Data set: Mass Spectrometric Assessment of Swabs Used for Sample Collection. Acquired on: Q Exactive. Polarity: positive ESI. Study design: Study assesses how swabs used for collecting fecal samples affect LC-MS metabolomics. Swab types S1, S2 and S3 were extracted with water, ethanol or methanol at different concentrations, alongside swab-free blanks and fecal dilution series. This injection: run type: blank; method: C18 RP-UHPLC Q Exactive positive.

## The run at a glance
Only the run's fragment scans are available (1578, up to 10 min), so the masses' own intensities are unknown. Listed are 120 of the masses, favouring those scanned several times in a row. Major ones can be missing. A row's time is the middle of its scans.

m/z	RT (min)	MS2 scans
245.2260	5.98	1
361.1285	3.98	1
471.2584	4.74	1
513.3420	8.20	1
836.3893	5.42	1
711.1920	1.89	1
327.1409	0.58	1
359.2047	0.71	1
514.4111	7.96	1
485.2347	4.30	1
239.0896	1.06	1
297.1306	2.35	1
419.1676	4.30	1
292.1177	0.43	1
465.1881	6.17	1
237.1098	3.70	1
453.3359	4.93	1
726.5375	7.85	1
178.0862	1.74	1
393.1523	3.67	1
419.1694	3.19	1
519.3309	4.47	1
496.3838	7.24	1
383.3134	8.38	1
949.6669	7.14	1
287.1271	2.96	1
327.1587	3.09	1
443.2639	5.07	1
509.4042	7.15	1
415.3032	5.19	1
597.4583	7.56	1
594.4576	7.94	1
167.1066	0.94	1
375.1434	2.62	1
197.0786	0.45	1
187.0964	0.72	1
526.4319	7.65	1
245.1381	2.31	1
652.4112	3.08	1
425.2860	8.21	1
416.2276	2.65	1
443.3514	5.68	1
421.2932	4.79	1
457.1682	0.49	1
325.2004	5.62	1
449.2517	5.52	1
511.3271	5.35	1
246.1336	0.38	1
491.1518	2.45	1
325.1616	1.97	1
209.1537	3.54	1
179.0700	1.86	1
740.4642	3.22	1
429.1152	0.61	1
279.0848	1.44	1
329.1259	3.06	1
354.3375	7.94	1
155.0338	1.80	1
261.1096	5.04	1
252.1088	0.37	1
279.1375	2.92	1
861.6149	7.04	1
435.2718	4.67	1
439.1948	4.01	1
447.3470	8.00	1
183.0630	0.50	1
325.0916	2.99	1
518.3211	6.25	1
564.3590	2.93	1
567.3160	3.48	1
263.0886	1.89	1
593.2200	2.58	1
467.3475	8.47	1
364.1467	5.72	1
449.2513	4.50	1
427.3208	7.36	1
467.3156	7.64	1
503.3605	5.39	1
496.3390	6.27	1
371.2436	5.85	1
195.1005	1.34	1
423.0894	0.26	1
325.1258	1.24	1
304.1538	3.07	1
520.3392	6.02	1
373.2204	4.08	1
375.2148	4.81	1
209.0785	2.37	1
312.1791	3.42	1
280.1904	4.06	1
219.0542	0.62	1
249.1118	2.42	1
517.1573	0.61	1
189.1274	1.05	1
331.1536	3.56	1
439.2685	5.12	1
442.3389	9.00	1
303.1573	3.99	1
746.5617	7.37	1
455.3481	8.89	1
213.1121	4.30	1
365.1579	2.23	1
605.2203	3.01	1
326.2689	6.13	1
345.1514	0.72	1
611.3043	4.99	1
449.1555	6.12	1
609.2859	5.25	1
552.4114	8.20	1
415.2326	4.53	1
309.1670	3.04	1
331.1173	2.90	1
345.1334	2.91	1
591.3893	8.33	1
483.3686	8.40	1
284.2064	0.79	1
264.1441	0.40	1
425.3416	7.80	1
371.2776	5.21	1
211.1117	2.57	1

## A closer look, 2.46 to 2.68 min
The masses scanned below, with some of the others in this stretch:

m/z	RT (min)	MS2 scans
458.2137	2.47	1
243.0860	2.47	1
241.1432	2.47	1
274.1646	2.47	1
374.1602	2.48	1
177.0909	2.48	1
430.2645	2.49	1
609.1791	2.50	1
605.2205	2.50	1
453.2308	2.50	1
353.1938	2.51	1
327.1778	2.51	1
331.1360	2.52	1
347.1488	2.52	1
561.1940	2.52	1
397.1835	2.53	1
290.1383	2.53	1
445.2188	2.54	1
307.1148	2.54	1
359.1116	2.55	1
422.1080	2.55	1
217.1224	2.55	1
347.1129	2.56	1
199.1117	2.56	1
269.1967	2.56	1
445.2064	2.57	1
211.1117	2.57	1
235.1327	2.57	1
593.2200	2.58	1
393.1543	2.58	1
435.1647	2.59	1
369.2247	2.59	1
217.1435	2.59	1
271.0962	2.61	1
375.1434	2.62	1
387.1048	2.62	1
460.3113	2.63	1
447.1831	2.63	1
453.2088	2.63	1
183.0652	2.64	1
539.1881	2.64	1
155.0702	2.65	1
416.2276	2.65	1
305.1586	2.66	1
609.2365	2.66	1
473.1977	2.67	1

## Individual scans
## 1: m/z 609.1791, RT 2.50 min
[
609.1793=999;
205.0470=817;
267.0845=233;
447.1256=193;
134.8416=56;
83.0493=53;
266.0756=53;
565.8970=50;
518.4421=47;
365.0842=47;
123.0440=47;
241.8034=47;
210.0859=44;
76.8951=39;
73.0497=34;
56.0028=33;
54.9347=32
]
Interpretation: C26H34NaO15+; most likely C26H34O15 as [M+Na]+. No structure assigned. A better scan would help confirm this. (p = 0.90).
Possible structures for C26H34O15 [M+Na]+ (probability):
COc1cc(C(=O)OCC2OC(OC(CO)C(O)c3cc(OC)c(O)c(OC)c3)C(O)C(O)C2O)cc(OC)c1O (0.28)
COc1cc(C(=O)OCC2OC(Oc3c(OC)cc(C(O)C(O)CO)cc3OC)C(O)C(O)C2O)cc(OC)c1O (in silico) (0.10)
other (0.62)
Fragment ions:
609.1793 C26H34NaO15+ (precursor)
447.1256 C20H24NaO10+
365.0842 C15H18NaO9+
267.0845 C11H16NaO6+
205.0470 C9H10NaO4+
123.0440 C7H7O2+
83.0493 C5H7O+

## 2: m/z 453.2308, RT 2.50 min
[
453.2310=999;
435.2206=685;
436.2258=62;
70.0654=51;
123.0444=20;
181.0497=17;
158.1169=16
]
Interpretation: C19H34N4NaO7+; most likely C19H34N4O7 as [M+Na]+. No structure assigned. Another ion of the same compound would help confirm this. (p = 0.77).
Fragment ions:
453.2310 C19H34N4NaO7+ (precursor)
435.2206 C19H32N4NaO6+
70.0654 C4H8N+

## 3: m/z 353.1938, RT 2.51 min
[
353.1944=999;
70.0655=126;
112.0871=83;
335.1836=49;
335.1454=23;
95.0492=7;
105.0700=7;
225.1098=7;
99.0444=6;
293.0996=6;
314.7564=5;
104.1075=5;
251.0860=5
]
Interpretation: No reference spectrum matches. Candidate ion formulas, none certain: C15H25N6O4+, score 0.36. Precursor loses H2O to 335.1836. By mass alone: 112.0871 C5H10N3+, 105.0700 C8H9+, 99.0444 C5H7O2+, 95.0492 C6H7O+, 70.0655 C4H8N+. Possible markers: 70.0655 (proline immonium).

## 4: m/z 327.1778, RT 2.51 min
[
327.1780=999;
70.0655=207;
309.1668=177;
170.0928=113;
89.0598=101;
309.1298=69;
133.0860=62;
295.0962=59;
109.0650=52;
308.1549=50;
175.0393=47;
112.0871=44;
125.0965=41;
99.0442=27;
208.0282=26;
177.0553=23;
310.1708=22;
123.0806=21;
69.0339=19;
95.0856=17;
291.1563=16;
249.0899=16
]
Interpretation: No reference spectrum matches. Candidate ion formulas, none certain: C13H23N6O4+, score 0.59. The first would be C13H22N6O4 as [M+H]+. If C13H23N6O4+: fragment formulas: 309.1668 C13H21N6O3+, 291.1563 C13H19N6O2+, 170.0928 C7H12N3O2+, 133.0860 C6H13O3+, 125.0965 C8H13O+, 123.0806 C8H11O+, 112.0871 C5H10N3+, 109.0650 C7H9O+, 99.0442 C5H7O2+, 95.0856 C7H11+, 89.0598 C4H9O2+, 70.0655 C4H8N+, 69.0339 C4H5O+. Precursor loses H2O to 309.1668.

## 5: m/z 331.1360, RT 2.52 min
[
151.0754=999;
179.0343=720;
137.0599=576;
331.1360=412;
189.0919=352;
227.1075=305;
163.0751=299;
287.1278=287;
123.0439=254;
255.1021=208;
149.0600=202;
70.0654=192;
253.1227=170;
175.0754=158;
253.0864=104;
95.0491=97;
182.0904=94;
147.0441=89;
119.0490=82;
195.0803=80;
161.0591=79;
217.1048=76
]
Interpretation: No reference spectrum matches. No confident formula. By mass alone: 123.0439 C7H7O2+, 95.0491 C6H7O+, 70.0654 C4H8N+. Possible markers: 70.0654 (proline immonium).

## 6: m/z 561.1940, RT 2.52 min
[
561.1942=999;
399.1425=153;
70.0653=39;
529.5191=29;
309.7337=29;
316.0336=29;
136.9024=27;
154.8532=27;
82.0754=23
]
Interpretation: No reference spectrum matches. No confident formula. Precursor loses C6H10O5 to 399.1425. By mass alone: 70.0653 C4H8N+. Possible markers: 70.0653 (proline immonium).

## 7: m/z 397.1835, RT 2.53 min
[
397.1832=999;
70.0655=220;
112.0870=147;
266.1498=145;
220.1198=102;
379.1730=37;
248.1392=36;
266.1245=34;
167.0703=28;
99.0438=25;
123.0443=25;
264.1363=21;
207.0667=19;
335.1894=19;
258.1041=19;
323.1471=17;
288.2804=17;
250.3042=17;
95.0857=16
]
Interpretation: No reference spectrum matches. Candidate ion formulas, none certain: C16H25N6O6+, score 0.09. Precursor loses H2O to 379.1730. By mass alone: 123.0443 C7H7O2+, 112.0870 C5H10N3+, 95.0857 C7H11+, 70.0655 C4H8N+. Possible markers: 70.0655 (proline immonium).

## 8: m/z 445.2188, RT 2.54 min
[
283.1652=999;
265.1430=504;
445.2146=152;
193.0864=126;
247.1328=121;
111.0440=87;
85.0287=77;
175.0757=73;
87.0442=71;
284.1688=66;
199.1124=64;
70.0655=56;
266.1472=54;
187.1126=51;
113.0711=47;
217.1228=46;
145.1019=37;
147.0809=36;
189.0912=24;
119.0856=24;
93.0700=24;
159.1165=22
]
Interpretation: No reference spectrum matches. Candidate ion formulas, none certain: C20H33N2O9+, score 0.10. By mass alone: 111.0440 C6H7O2+, 87.0442 C4H7O2+, 85.0287 C4H5O2+, 70.0655 C4H8N+.

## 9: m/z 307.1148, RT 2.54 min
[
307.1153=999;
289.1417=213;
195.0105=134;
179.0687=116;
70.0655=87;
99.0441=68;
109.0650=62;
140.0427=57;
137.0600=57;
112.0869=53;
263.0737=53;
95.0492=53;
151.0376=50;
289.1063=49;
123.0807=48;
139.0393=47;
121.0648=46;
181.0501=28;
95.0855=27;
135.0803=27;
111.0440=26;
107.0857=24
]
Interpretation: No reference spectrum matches. No confident formula. By mass alone: 139.0393 C7H7O3+, 137.0600 C8H9O2+, 135.0803 C9H11O+, 123.0807 C8H11O+, 121.0648 C8H9O+, 112.0869 C5H10N3+, 111.0440 C6H7O2+, 109.0650 C7H9O+, 107.0857 C8H11+, 99.0441 C5H7O2+, 95.0855 C7H11+, 95.0492 C6H7O+, 70.0655 C4H8N+. Possible markers: 70.0655 (proline immonium).

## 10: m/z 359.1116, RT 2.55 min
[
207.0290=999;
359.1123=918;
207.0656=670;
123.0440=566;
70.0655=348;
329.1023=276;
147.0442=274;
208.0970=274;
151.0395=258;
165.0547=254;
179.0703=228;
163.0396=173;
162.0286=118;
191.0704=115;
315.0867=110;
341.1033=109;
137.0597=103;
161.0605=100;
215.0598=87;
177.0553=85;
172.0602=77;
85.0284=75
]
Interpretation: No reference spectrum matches. No confident formula. Precursor loses CH2O to 329.1023. By mass alone: 123.0440 C7H7O2+, 85.0284 C4H5O2+, 70.0655 C4H8N+. Possible markers: 70.0655 (proline immonium).

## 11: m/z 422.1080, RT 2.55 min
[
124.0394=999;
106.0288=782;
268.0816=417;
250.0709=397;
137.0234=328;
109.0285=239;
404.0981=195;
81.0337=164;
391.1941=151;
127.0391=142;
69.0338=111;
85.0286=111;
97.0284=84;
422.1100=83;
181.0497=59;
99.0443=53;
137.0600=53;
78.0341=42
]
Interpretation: Composition C19H20NO10+; not identified further. (p = 1.00).
Fragment ions:
422.1100 C19H20NO10+ (precursor)
404.0981 C19H18NO9+
268.0816 C12H14NO6+
250.0709 C12H12NO5+
181.0497 C9H9O4+
137.0600 C8H9O2+
137.0234 C7H5O3+
127.0391 C6H7O3+
124.0394 C6H6NO2+
109.0285 C6H5O2+
106.0288 C6H4NO+
99.0443 C5H7O2+
97.0284 C5H5O2+
85.0286 C4H5O2+
81.0337 C5H5O+
78.0341 C5H4N+
69.0338 C4H5O+

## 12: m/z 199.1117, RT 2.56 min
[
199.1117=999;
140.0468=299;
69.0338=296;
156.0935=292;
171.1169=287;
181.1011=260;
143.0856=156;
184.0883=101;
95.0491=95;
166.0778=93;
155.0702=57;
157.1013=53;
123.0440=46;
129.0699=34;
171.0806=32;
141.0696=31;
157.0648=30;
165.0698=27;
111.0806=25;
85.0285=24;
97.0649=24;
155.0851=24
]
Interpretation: Composition C14H15O+; not identified further. (p = 1.00).
Fragment ions:
199.1117 C14H15O+ (precursor)
184.0883 C13H12O+•
181.1011 C14H13+
171.1169 C13H15+
171.0806 C12H11O+
166.0778 C13H10+•
165.0698 C13H9+
157.1013 C12H13+
157.0648 C11H9O+
156.0935 C12H12+•
155.0851 C12H11+
143.0856 C11H11+
141.0696 C11H9+
129.0699 C10H9+
111.0806 C7H11O+
97.0649 C6H9O+
95.0491 C6H7O+
69.0338 C4H5O+

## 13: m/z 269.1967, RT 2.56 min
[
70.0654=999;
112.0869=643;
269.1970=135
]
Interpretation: Tentative composition C13H25N4O2+. (p = 0.71).
Fragment ions:
269.1970 C13H25N4O2+ (precursor)
112.0869 C5H10N3+
70.0654 C4H8N+

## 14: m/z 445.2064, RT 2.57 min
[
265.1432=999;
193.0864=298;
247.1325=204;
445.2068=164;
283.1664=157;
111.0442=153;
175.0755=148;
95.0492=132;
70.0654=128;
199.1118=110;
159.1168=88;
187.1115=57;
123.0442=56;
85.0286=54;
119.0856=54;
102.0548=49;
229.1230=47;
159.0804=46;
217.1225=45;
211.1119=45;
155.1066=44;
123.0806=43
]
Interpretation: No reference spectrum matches. No confident formula. Precursor loses C6H12O6 to 265.1432. By mass alone: 159.1168 C12H15+, 123.0442 C7H7O2+, 119.0856 C9H11+, 111.0442 C6H7O2+, 95.0492 C6H7O+, 85.0286 C4H5O2+, 70.0654 C4H8N+.

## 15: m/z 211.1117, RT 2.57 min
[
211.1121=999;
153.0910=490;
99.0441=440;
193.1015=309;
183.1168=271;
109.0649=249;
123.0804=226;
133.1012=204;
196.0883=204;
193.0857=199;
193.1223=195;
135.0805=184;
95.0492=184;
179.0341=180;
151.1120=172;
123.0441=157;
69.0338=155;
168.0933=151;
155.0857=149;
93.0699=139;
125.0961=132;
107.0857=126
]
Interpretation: Composition C15H15O+; not identified further. A better scan would help confirm this. (p = 0.97).
Fragment ions:
211.1121 C15H15O+ (precursor)
196.0883 C14H12O+•
193.1015 C15H13+
183.1168 C14H15+
168.0933 C13H12+•
155.0857 C12H11+
135.0805 C9H11O+
123.0804 C8H11O+
109.0649 C7H9O+
107.0857 C8H11+
95.0492 C6H7O+
93.0699 C7H9+
69.0338 C4H5O+

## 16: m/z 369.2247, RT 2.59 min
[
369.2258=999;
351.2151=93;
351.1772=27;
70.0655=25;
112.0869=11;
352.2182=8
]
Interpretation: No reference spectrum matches. Candidate ion formulas, none certain: C16H29N6O4+, score 0.51. The first would be C16H28N6O4 as [M+H]+. If C16H29N6O4+: peaks explained: 351.2151 C16H27N6O3+, 112.0869 C5H10N3+, 70.0655 C4H8N+. Precursor loses H2O to 351.2151.

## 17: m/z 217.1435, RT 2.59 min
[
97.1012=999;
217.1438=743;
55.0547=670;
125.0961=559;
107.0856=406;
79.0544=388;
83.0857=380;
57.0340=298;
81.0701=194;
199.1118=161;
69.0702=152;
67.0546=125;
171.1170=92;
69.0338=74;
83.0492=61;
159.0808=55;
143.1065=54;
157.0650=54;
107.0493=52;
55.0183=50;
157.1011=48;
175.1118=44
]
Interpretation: A weak lead: MG 8:0;O, C11H22O5, [M+H-H2O]+. (p = 0.77).
Fragment ions:
217.1438 C11H21O4+ (precursor)
143.1065 C8H15O2+
125.0961 C8H13O+
107.0856 C8H11+
107.0493 C7H7O+
97.1012 C7H13+
83.0857 C6H11+
83.0492 C5H7O+
81.0701 C6H9+
79.0544 C6H7+
69.0702 C5H9+
69.0338 C4H5O+
67.0546 C5H7+
57.0340 C3H5O+
55.0547 C4H7+
55.0183 C3H3O+

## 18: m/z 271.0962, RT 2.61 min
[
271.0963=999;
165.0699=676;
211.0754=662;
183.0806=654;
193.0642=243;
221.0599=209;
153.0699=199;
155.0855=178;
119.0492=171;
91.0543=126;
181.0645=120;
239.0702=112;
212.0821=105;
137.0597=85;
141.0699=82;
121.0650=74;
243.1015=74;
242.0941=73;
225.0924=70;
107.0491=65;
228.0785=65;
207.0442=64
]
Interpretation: [M+H]+ of C16H14O4; a weak lead is COc1cc(C=Cc2ccc(O)c(C=O)c2)ccc1O or something close to it. (p = 0.50). Likely class: Stilbenes.
Possible structures for C16H14O4 [M+H]+ (probability):
COc1cc(C=Cc2ccc(O)c(C=O)c2)ccc1O (0.12)
COc1cc(C=Cc2ccc(O)cc2)cc(C=O)c1O (in silico) (0.05)
other (0.83)
Fragment ions:
271.0963 C16H15O4+ (precursor)
243.1015 C15H15O3+
242.0941 C15H14O3+•
239.0702 C15H11O3+
221.0599 C15H9O2+
211.0754 C14H11O2+
193.0642 C14H9O+
183.0806 C13H11O+
181.0645 C13H9O+
165.0699 C13H9+
155.0855 C12H11+
153.0699 C12H9+
141.0699 C11H9+
137.0597 C8H9O2+
121.0650 C8H9O+
119.0492 C8H7O+
107.0491 C7H7O+
91.0543 C7H7+

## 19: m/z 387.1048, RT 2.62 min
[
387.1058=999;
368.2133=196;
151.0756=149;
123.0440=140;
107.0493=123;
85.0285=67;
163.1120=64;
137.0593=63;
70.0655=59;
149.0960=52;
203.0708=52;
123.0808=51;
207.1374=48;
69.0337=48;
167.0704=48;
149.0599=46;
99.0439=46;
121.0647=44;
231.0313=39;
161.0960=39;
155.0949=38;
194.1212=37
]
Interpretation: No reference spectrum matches. No confident formula. By mass alone: 163.1120 C11H15O+, 151.0756 C9H11O2+, 149.0960 C10H13O+, 123.0808 C8H11O+, 123.0440 C7H7O2+, 121.0647 C8H9O+, 107.0493 C7H7O+, 99.0439 C5H7O2+, 85.0285 C4H5O2+, 70.0655 C4H8N+, 69.0337 C4H5O+. Possible markers: 70.0655 (proline immonium).

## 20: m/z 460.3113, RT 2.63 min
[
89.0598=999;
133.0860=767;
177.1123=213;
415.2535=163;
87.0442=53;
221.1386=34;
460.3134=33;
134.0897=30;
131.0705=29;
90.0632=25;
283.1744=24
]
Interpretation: [M+NH4]+ of C20H42O10; best candidate, uncertain: PEG-10EO, CCOCCOCCOCCOCCOCCOCCOCCOCCOCCO. (p = 0.55). Likely class: Organooxygen compounds.
Possible structures for C20H42O10 [M+NH4]+ (probability):
PEG-10EO, CCOCCOCCOCCOCCOCCOCCOCCOCCOCCO (0.55)
other (0.45)
Fragment ions:
460.3134 C20H46NO10+ (precursor)
415.2535 C18H39O10+
177.1123 C8H17O4+
133.0860 C6H13O3+
89.0598 C4H9O2+
87.0442 C4H7O2+

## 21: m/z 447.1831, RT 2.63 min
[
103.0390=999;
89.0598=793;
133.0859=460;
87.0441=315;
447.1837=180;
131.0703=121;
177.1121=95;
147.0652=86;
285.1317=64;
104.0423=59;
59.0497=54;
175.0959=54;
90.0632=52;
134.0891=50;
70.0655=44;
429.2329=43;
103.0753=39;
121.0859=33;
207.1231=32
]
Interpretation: C18H32NaO11+; most likely C18H32O11 as [M+Na]+. No structure assigned. A better scan would help confirm this. (p = 0.82).
Fragment ions:
447.1837 C18H32NaO11+ (precursor)
285.1317 C12H22NaO6+
177.1121 C8H17O4+
175.0959 C8H15O4+
147.0652 C6H11O4+
133.0859 C6H13O3+
131.0703 C6H11O3+
103.0390 C4H7O3+
89.0598 C4H9O2+
87.0441 C4H7O2+
59.0497 C3H7O+

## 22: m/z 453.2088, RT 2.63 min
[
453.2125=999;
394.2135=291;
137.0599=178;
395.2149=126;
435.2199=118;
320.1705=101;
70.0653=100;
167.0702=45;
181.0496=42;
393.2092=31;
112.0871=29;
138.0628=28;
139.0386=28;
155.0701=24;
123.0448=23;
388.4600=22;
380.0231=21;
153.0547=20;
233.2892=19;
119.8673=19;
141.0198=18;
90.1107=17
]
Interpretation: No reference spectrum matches. No confident formula. By mass alone: 155.0701 C8H11O3+, 153.0547 C8H9O3+, 123.0448 C7H7O2+, 112.0871 C5H10N3+, 70.0653 C4H8N+. Possible markers: 70.0653 (proline immonium).

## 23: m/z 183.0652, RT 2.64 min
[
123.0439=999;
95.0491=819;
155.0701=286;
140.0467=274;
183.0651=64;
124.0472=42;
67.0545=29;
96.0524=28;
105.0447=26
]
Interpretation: Level 2: Syringaldehyde | C9H10O4 | [M+H]+ | COc1cc(C=O)cc(OC)c1O.
Fragment ions:
183.0651 C9H11O4+ (precursor)
155.0701 C8H11O3+
140.0467 C7H8O3+•
123.0439 C7H7O2+
95.0491 C6H7O+
67.0545 C5H7+

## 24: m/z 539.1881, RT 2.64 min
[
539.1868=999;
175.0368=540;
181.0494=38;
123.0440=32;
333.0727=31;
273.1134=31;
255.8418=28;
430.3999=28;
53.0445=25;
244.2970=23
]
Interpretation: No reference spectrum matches. Candidate ion formulas, none certain: C27H32NaO10+, score 0.59. The first would be C27H32O10 as [M+Na]+. If C27H32NaO10+: fragments: 333.0727 C18H14NaO5+, 273.1134 C16H17O4+, 181.0494 C9H9O4+, 175.0368 C8H8NaO3+, 123.0440 C7H7O2+.

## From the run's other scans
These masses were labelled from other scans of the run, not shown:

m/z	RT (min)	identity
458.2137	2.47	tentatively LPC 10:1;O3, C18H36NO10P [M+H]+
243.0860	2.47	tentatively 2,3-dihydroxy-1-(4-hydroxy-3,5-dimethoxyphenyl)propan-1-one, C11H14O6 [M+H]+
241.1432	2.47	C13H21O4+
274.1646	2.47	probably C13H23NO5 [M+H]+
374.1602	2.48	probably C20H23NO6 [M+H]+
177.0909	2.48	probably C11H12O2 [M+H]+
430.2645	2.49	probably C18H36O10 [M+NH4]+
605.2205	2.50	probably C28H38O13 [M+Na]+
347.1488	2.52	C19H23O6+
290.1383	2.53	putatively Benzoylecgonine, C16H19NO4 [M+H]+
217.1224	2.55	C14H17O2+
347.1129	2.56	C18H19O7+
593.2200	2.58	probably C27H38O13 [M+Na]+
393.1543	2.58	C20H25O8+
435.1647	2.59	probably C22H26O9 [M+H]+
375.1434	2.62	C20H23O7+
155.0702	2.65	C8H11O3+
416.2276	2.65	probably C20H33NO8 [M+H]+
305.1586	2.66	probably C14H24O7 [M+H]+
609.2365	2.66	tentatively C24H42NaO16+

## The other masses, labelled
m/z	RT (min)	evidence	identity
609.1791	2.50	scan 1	probably C26H34O15 [M+Na]+
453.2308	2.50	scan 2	probably C19H34N4O7 [M+Na]+
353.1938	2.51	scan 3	unknown
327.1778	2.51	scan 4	unknown
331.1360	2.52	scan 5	unknown
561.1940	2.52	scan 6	unknown
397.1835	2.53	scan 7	unknown
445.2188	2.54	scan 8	unknown
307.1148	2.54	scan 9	unknown
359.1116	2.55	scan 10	unknown
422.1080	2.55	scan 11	C19H20NO10+
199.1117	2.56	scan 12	C14H15O+
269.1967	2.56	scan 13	tentatively C13H25N4O2+
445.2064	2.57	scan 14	unknown
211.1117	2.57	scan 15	probably C15H15O+
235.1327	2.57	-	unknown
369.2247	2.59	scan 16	unknown
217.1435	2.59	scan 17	tentatively MG 8:0;O, C11H22O5 [M+H-H2O]+
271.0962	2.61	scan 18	tentatively COc1cc(C=Cc2ccc(O)c(C=O)c2)ccc1O or an isomer, C16H14O4 [M+H]+
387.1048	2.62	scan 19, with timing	probably [2M+Na]+ of the molecule that gives 183.0652 (putatively Syringaldehyde)
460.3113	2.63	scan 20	tentatively PEG-10EO, C20H42O10 [M+NH4]+, usually a lab contaminant
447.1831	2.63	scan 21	probably C18H32O11 [M+Na]+
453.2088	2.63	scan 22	unknown
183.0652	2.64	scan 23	putatively Syringaldehyde, C9H10O4 [M+H]+
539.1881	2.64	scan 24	unknown
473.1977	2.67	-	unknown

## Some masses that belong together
- At 2.64 min, 2 masses probably come from one molecule, putatively Syringaldehyde (C9H10O4): 183.0652 [M+H]+ and 387.1048 [2M+Na]+.